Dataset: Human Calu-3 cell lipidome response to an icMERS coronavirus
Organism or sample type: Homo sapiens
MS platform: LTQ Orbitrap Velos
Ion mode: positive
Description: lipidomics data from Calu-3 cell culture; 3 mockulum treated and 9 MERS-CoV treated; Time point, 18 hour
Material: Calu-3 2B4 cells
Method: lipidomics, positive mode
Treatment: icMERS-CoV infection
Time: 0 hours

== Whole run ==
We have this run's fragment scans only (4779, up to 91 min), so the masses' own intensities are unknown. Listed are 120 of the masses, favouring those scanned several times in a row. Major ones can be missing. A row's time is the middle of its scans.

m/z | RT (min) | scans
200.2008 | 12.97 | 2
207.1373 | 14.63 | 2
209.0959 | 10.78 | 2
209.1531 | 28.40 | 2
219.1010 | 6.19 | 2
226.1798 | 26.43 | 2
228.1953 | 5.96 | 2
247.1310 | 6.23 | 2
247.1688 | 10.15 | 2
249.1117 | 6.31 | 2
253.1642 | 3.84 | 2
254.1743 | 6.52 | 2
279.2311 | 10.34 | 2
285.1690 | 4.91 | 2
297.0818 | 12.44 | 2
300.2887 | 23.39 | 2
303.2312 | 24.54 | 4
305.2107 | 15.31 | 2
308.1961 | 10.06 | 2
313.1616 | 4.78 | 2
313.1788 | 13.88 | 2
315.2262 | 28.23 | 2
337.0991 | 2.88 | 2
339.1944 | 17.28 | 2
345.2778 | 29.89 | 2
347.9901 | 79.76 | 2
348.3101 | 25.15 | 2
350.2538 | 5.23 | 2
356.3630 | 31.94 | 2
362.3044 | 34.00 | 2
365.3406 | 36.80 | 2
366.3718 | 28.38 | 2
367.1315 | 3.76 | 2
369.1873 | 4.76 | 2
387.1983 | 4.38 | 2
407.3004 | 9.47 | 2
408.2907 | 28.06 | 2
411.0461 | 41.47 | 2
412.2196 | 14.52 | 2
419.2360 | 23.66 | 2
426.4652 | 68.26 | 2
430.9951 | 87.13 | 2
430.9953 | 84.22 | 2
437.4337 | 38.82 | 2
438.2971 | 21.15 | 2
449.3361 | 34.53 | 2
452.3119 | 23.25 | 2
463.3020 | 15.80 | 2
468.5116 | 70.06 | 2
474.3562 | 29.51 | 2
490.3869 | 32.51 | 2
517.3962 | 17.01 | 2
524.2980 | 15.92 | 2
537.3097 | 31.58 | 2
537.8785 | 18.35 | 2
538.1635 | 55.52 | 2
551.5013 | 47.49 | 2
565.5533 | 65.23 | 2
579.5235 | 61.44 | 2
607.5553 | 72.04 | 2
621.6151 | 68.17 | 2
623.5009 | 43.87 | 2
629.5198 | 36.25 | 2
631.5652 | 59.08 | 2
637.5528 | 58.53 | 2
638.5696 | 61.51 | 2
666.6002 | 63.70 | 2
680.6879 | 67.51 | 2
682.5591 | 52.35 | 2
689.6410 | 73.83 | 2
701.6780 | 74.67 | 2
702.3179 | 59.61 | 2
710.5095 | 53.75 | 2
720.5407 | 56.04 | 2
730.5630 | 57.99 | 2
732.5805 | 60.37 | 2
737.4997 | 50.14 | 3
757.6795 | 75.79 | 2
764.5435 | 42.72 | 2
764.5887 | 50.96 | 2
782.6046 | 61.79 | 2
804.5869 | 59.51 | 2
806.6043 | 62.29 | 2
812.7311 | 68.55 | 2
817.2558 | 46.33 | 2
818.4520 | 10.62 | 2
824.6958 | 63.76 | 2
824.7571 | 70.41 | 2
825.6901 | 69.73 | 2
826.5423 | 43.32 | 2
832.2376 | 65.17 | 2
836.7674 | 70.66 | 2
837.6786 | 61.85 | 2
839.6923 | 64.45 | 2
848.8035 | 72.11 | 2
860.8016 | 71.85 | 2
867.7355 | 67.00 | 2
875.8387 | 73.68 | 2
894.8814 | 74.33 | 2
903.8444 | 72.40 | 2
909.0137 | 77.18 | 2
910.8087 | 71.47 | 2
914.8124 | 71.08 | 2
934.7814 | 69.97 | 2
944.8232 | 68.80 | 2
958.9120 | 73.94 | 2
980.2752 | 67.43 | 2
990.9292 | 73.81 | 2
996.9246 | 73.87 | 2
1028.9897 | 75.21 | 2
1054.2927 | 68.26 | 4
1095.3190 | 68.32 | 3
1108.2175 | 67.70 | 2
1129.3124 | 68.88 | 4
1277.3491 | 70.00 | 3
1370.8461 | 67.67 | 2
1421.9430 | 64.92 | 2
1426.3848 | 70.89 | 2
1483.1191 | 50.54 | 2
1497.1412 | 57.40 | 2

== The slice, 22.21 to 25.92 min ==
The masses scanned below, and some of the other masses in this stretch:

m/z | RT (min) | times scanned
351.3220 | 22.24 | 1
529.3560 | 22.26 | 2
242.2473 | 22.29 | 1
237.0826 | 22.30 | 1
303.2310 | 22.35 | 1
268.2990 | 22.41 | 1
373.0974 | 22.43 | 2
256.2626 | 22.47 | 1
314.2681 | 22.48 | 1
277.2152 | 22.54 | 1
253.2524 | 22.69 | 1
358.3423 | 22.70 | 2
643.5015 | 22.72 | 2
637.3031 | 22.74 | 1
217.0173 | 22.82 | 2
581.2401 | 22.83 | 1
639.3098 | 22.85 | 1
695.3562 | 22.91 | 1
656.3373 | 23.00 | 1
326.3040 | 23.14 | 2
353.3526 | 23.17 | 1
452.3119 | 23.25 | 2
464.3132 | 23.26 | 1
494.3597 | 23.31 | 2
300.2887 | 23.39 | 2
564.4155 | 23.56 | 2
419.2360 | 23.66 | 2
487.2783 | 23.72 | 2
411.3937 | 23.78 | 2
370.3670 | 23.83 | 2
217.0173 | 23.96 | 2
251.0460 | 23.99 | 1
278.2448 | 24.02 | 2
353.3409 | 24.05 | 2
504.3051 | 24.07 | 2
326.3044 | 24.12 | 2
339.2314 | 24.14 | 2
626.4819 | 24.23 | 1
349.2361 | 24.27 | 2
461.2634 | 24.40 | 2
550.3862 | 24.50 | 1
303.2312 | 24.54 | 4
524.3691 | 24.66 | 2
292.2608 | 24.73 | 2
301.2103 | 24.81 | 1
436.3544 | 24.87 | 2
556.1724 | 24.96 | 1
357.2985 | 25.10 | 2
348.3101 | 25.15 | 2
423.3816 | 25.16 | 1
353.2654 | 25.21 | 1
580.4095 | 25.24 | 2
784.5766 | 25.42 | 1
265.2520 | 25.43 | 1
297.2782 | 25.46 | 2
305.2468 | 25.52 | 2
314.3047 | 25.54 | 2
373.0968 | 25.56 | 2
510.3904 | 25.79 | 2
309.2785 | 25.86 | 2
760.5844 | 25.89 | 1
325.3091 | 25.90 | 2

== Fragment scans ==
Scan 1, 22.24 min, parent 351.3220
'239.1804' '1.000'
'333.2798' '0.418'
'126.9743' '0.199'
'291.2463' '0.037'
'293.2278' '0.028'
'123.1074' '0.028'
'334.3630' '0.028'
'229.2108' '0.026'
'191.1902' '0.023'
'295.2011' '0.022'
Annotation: Best ion formula, uncertain: C19H39N6+. This scan alone may not settle the call. Some main peaks are unassigned, so the spectrum may be mixed.

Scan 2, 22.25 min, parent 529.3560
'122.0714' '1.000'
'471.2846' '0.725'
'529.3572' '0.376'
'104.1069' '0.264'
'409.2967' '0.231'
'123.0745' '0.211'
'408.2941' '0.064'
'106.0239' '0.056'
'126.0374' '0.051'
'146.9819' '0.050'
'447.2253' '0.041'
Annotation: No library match. Formula: undetermined. By mass alone: 122.0714 C6H8N3+, 104.1069 C5H14NO+. Commonly read as 104.1069 (choline), though other structures fit.

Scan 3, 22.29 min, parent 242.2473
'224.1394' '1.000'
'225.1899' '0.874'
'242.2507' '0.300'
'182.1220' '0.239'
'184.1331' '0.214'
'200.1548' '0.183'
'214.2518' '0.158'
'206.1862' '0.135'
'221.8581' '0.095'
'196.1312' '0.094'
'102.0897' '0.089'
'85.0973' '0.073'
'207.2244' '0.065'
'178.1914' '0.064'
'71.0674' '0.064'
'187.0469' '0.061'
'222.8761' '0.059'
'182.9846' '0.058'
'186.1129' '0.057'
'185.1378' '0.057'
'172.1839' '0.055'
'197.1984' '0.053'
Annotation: Best ion formula, uncertain: C15H32NO+. This scan alone may not settle the call. Some main peaks are unassigned, so the spectrum may be mixed.

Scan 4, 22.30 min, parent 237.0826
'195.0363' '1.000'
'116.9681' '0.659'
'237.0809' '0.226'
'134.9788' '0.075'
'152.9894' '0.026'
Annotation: Reads as inorganic or metal-containing ion.

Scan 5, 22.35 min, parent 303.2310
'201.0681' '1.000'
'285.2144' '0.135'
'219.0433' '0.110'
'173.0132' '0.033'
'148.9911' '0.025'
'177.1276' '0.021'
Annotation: Best ion formula, uncertain: C20H31O2+. This scan alone may not settle the call. Some main peaks are unassigned, so the spectrum may be mixed.

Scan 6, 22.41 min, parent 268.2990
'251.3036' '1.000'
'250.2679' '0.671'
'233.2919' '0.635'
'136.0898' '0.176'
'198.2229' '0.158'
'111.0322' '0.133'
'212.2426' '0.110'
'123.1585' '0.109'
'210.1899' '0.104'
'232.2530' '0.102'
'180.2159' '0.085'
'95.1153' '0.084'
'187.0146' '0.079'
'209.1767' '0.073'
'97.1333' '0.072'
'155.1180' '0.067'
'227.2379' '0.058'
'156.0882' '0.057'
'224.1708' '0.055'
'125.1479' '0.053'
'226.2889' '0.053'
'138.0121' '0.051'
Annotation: Best ion formula, uncertain: C18H38N+. Some main peaks are unassigned, so the spectrum may be mixed.

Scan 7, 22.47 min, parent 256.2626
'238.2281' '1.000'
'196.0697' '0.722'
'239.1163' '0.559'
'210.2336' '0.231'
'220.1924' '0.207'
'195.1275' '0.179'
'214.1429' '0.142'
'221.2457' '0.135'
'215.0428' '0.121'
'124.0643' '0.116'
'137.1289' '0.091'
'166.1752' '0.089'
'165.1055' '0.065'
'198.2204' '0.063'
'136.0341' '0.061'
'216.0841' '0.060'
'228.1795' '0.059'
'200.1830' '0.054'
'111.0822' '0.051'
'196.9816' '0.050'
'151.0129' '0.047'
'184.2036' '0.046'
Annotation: Best ion formula, uncertain: C16H34NO+.

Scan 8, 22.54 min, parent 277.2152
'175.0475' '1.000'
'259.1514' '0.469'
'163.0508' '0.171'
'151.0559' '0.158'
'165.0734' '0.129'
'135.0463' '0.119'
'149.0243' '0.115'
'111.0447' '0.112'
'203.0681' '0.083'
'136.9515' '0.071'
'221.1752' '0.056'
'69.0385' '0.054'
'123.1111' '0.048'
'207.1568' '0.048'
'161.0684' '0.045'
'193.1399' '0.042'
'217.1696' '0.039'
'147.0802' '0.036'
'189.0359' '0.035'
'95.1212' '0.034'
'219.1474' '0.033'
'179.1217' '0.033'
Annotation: The ion is C18H29O2+. This scan alone may not settle the call. Some main peaks are unassigned, so the spectrum may be mixed.

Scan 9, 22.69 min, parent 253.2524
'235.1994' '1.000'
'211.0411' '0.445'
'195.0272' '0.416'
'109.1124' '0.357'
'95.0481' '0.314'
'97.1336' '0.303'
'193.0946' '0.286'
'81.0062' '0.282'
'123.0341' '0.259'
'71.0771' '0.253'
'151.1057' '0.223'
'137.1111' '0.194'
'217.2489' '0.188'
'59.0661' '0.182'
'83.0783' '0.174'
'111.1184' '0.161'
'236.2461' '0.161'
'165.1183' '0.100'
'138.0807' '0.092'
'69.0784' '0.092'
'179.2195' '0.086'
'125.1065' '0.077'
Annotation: Best ion formula, uncertain: C17H33O+. This scan alone may not settle the call. Some main peaks are unassigned, so the spectrum may be mixed.

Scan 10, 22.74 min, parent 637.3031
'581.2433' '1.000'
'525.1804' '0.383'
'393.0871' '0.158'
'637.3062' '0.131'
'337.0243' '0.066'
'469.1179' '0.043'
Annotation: Best ion formula, uncertain: C33H51O8P2+. Another ion of the same compound would help confirm this.
Peaks: m/z 637.3062 C33H51O8P2+ (precursor); m/z 581.2433 C29H43O8P2+; m/z 525.1804 C25H35O8P2+; m/z 469.1179 C21H27O8P2+; m/z 393.0871 C15H23O8P2+; m/z 337.0243 C11H15O8P2+

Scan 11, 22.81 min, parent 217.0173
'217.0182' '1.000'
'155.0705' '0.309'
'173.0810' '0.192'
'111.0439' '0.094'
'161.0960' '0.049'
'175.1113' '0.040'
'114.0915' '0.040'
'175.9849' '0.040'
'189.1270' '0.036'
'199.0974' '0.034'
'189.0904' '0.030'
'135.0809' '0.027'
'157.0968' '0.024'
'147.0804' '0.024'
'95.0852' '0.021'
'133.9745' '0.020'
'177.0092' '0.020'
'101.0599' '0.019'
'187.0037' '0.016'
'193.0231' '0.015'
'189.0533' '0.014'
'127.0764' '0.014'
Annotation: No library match. Formula: undetermined.

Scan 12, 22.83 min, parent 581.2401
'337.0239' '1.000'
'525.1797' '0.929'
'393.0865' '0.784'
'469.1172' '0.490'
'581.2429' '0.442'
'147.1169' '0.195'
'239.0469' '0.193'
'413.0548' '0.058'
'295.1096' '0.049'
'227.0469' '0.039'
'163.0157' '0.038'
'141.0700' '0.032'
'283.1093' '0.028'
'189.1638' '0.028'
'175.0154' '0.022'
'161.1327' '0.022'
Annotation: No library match. Candidate ion formulas, none certain: C23H42NaO15+ 0.12. Neutral losses: C4H8 to 525.1797. By mass alone: 147.1169 C11H15+.

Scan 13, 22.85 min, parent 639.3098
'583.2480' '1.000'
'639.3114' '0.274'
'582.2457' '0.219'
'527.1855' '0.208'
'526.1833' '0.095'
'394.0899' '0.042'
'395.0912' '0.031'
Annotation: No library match. Formula: undetermined. Neutral losses: C4H8 to 583.2480.

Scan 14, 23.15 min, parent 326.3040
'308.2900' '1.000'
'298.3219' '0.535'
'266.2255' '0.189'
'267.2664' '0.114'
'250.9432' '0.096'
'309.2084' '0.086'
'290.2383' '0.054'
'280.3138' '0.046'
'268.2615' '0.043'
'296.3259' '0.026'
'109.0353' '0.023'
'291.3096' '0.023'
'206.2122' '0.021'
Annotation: The ion is C20H40NO2+.

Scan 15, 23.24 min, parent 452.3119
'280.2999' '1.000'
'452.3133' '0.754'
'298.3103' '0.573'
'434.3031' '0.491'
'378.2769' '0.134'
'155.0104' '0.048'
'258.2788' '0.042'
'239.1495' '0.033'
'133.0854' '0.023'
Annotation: Tentatively the lipid LPE O-17:1 (C22H46NO6P, [M+H]+).
Peaks: m/z 452.3133 C22H47NO6P+ (precursor); m/z 434.3031 C22H45NO5P+; m/z 378.2769 C19H41NO4P+; m/z 298.3103 C19H40NO+; m/z 280.2999 C19H38N+; m/z 258.2788 C16H36NO+; m/z 155.0104 C3H8O5P+

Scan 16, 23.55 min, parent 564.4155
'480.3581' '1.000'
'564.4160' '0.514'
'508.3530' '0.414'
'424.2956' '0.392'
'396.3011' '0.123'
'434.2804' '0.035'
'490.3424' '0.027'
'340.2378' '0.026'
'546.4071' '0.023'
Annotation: Best ion formula, uncertain: C35H54N3O3+.
Peaks: m/z 564.4160 C35H54N3O3+ (precursor); m/z 508.3530 C31H46N3O3+; m/z 480.3581 C30H46N3O2+; m/z 424.2956 C26H38N3O2+; m/z 396.3011 C25H38N3O+

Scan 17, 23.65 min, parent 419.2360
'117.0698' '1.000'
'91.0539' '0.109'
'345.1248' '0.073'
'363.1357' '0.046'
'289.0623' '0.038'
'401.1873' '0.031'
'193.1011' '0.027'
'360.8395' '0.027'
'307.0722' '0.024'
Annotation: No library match. Candidate ion formulas, none certain: C31H31O+ 0.56. Assuming C31H31O+: fragments: 117.0698 C9H9+, 91.0539 C7H7+.

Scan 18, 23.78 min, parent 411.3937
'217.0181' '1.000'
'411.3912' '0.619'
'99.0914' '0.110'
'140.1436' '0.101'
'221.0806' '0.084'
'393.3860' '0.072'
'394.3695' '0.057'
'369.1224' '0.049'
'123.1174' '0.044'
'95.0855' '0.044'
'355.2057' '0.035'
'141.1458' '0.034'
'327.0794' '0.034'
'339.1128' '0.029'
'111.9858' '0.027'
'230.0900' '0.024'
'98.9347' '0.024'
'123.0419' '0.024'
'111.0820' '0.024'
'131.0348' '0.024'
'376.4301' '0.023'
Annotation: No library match. Formula: undetermined. By mass alone: 140.1436 C9H18N+, 99.0914 C5H11N2+.

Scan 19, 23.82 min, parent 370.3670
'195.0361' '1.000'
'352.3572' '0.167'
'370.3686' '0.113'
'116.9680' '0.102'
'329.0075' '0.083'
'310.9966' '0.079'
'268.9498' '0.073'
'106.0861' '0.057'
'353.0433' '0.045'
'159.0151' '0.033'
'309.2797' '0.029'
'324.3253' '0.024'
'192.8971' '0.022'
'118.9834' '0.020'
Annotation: The ion is C23H48NO2+. This scan alone may not settle the call. Some main peaks are unassigned, so the spectrum may be mixed.

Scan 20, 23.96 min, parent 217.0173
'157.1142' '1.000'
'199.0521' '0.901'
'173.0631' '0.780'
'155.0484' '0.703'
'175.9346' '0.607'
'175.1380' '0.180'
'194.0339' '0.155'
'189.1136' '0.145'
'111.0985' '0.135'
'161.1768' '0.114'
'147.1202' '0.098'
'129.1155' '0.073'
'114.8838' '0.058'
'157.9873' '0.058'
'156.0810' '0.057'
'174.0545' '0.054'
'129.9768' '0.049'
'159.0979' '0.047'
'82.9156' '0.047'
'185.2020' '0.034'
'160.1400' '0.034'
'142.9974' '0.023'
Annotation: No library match. Formula: undetermined.

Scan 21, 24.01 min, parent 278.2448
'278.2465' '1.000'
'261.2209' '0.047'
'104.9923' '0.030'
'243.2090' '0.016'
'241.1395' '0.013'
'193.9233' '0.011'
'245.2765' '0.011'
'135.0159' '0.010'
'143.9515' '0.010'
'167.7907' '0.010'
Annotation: Best ion formula, uncertain: C16H33NNaO+. Another ion of the same compound would help confirm this.

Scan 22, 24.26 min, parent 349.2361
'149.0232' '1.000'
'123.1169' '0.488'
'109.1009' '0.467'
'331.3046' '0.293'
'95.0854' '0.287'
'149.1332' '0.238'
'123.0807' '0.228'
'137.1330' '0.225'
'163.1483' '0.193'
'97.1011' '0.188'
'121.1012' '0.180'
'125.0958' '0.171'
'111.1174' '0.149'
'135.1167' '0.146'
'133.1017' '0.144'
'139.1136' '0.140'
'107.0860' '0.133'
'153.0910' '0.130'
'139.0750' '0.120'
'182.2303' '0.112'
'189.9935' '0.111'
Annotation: C21H33O4+; most likely C21H32O4 as [M+H]+. No structure assigned.
Peaks: m/z 163.1483 C12H19+; m/z 153.0910 C9H13O2+; m/z 149.1332 C11H17+; m/z 149.0232 C8H5O3+; m/z 139.0750 C8H11O2+; m/z 137.1330 C10H17+; m/z 135.1167 C10H15+; m/z 133.1017 C10H13+; m/z 125.0958 C8H13O+; m/z 123.1169 C9H15+; m/z 123.0807 C8H11O+; m/z 121.1012 C9H13+; m/z 111.1174 C8H15+; m/z 109.1009 C8H13+; m/z 107.0860 C8H11+; m/z 97.1011 C7H13+; m/z 95.0854 C7H11+

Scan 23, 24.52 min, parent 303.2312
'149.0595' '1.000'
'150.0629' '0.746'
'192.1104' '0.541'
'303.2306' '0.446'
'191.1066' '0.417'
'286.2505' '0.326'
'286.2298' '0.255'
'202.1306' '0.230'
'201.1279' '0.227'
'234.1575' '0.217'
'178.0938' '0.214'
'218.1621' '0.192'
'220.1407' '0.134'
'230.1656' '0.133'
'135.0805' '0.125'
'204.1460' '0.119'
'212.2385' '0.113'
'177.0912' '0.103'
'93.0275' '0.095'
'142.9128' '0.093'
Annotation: Best ion formula, uncertain: C20H31O2+. Some main peaks are unassigned, so the spectrum may be mixed.

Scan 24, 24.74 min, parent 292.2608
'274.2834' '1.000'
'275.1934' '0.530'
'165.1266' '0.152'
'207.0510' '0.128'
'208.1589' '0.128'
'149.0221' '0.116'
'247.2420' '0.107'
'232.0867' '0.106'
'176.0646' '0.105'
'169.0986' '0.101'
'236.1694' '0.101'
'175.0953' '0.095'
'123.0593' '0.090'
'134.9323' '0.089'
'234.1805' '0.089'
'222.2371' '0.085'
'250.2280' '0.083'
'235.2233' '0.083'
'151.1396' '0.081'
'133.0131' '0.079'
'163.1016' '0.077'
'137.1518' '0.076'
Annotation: Best ion formula, uncertain: C17H35NNaO+. Another ion of the same compound would help confirm this. Some main peaks are unassigned, so the spectrum may be mixed.

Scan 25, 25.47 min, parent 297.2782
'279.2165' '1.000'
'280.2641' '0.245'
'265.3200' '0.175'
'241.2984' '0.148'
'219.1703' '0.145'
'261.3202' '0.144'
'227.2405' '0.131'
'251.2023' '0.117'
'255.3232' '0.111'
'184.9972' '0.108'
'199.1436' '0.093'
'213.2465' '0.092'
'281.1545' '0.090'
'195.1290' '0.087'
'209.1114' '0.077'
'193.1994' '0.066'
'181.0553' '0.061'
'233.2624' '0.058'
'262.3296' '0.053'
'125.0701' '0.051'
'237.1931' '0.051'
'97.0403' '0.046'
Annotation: Best ion formula, uncertain: C19H37O2+. This scan alone may not settle the call. Some main peaks are unassigned, so the spectrum may be mixed.

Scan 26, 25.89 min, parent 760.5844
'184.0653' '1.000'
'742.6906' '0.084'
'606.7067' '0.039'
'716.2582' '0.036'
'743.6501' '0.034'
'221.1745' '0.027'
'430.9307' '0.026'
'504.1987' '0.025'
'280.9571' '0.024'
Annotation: Best ion formula, uncertain: C42H83NO8P+. Class: Glycerophospholipids.

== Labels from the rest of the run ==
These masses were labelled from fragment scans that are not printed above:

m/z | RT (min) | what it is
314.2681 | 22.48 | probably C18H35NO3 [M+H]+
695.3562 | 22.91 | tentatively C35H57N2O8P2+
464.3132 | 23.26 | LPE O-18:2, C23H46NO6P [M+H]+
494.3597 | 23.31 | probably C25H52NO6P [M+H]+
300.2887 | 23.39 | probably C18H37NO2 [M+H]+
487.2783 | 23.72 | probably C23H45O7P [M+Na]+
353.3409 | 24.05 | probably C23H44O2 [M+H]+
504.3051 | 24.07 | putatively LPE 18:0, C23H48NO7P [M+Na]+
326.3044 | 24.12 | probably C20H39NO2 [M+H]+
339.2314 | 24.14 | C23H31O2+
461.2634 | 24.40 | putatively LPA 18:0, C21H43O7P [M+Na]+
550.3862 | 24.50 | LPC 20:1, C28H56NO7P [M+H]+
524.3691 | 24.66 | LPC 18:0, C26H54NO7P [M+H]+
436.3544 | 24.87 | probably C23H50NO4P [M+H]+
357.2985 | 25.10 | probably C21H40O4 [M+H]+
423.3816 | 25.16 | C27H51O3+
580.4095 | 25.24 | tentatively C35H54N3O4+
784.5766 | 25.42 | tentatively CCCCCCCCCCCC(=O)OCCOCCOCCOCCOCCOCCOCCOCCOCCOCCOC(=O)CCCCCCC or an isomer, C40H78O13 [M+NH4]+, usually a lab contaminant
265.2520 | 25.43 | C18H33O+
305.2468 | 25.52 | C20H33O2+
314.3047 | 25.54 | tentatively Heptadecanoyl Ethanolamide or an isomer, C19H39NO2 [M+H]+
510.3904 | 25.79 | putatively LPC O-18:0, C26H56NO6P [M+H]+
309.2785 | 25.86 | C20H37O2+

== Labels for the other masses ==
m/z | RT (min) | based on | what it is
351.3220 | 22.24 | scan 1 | tentatively C19H39N6+ (the spectrum may be mixed)
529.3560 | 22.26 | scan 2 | unknown
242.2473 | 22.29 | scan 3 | tentatively C15H32NO+ (the spectrum may be mixed)
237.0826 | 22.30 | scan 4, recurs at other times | probably an inorganic or metal-containing ion (perhaps background, or a peak's tail)
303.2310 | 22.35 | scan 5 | tentatively C20H31O2+ (the spectrum may be mixed)
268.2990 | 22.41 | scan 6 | tentatively C18H38N+ (the spectrum may be mixed)
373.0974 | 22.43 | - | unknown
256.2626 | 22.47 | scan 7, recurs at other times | tentatively C16H34NO+ (perhaps background, or a peak's tail)
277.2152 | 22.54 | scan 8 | probably C18H29O2+ (the spectrum may be mixed)
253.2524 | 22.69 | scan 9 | tentatively C17H33O+ (the spectrum may be mixed)
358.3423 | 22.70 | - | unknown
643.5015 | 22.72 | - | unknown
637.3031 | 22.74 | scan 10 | tentatively C33H51O8P2+
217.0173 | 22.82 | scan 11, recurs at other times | unknown (perhaps background, or a peak's tail)
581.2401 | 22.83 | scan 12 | unknown
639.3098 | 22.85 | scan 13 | unknown
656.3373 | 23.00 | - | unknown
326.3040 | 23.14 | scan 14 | probably C20H40NO2+
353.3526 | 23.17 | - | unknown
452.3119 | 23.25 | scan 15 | tentatively LPE O-17:1, C22H46NO6P [M+H]+
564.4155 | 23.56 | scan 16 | tentatively C35H54N3O3+
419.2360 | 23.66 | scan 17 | unknown
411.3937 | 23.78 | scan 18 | unknown
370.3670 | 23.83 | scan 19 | probably C23H48NO2+ (the spectrum may be mixed)
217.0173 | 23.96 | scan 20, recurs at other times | unknown (perhaps background, or a peak's tail)
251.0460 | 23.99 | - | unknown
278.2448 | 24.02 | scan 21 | tentatively C16H33NNaO+
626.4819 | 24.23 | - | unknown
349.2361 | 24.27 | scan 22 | probably C21H32O4 [M+H]+
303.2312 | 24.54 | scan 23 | tentatively C20H31O2+ (the spectrum may be mixed)
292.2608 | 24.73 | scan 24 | tentatively C17H35NNaO+ (the spectrum may be mixed)
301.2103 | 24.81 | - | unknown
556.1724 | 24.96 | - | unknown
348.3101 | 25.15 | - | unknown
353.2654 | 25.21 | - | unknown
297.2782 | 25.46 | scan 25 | tentatively C19H37O2+ (the spectrum may be mixed)
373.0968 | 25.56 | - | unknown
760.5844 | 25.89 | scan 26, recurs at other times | tentatively C42H83NO8P+ (perhaps background, or a peak's tail)
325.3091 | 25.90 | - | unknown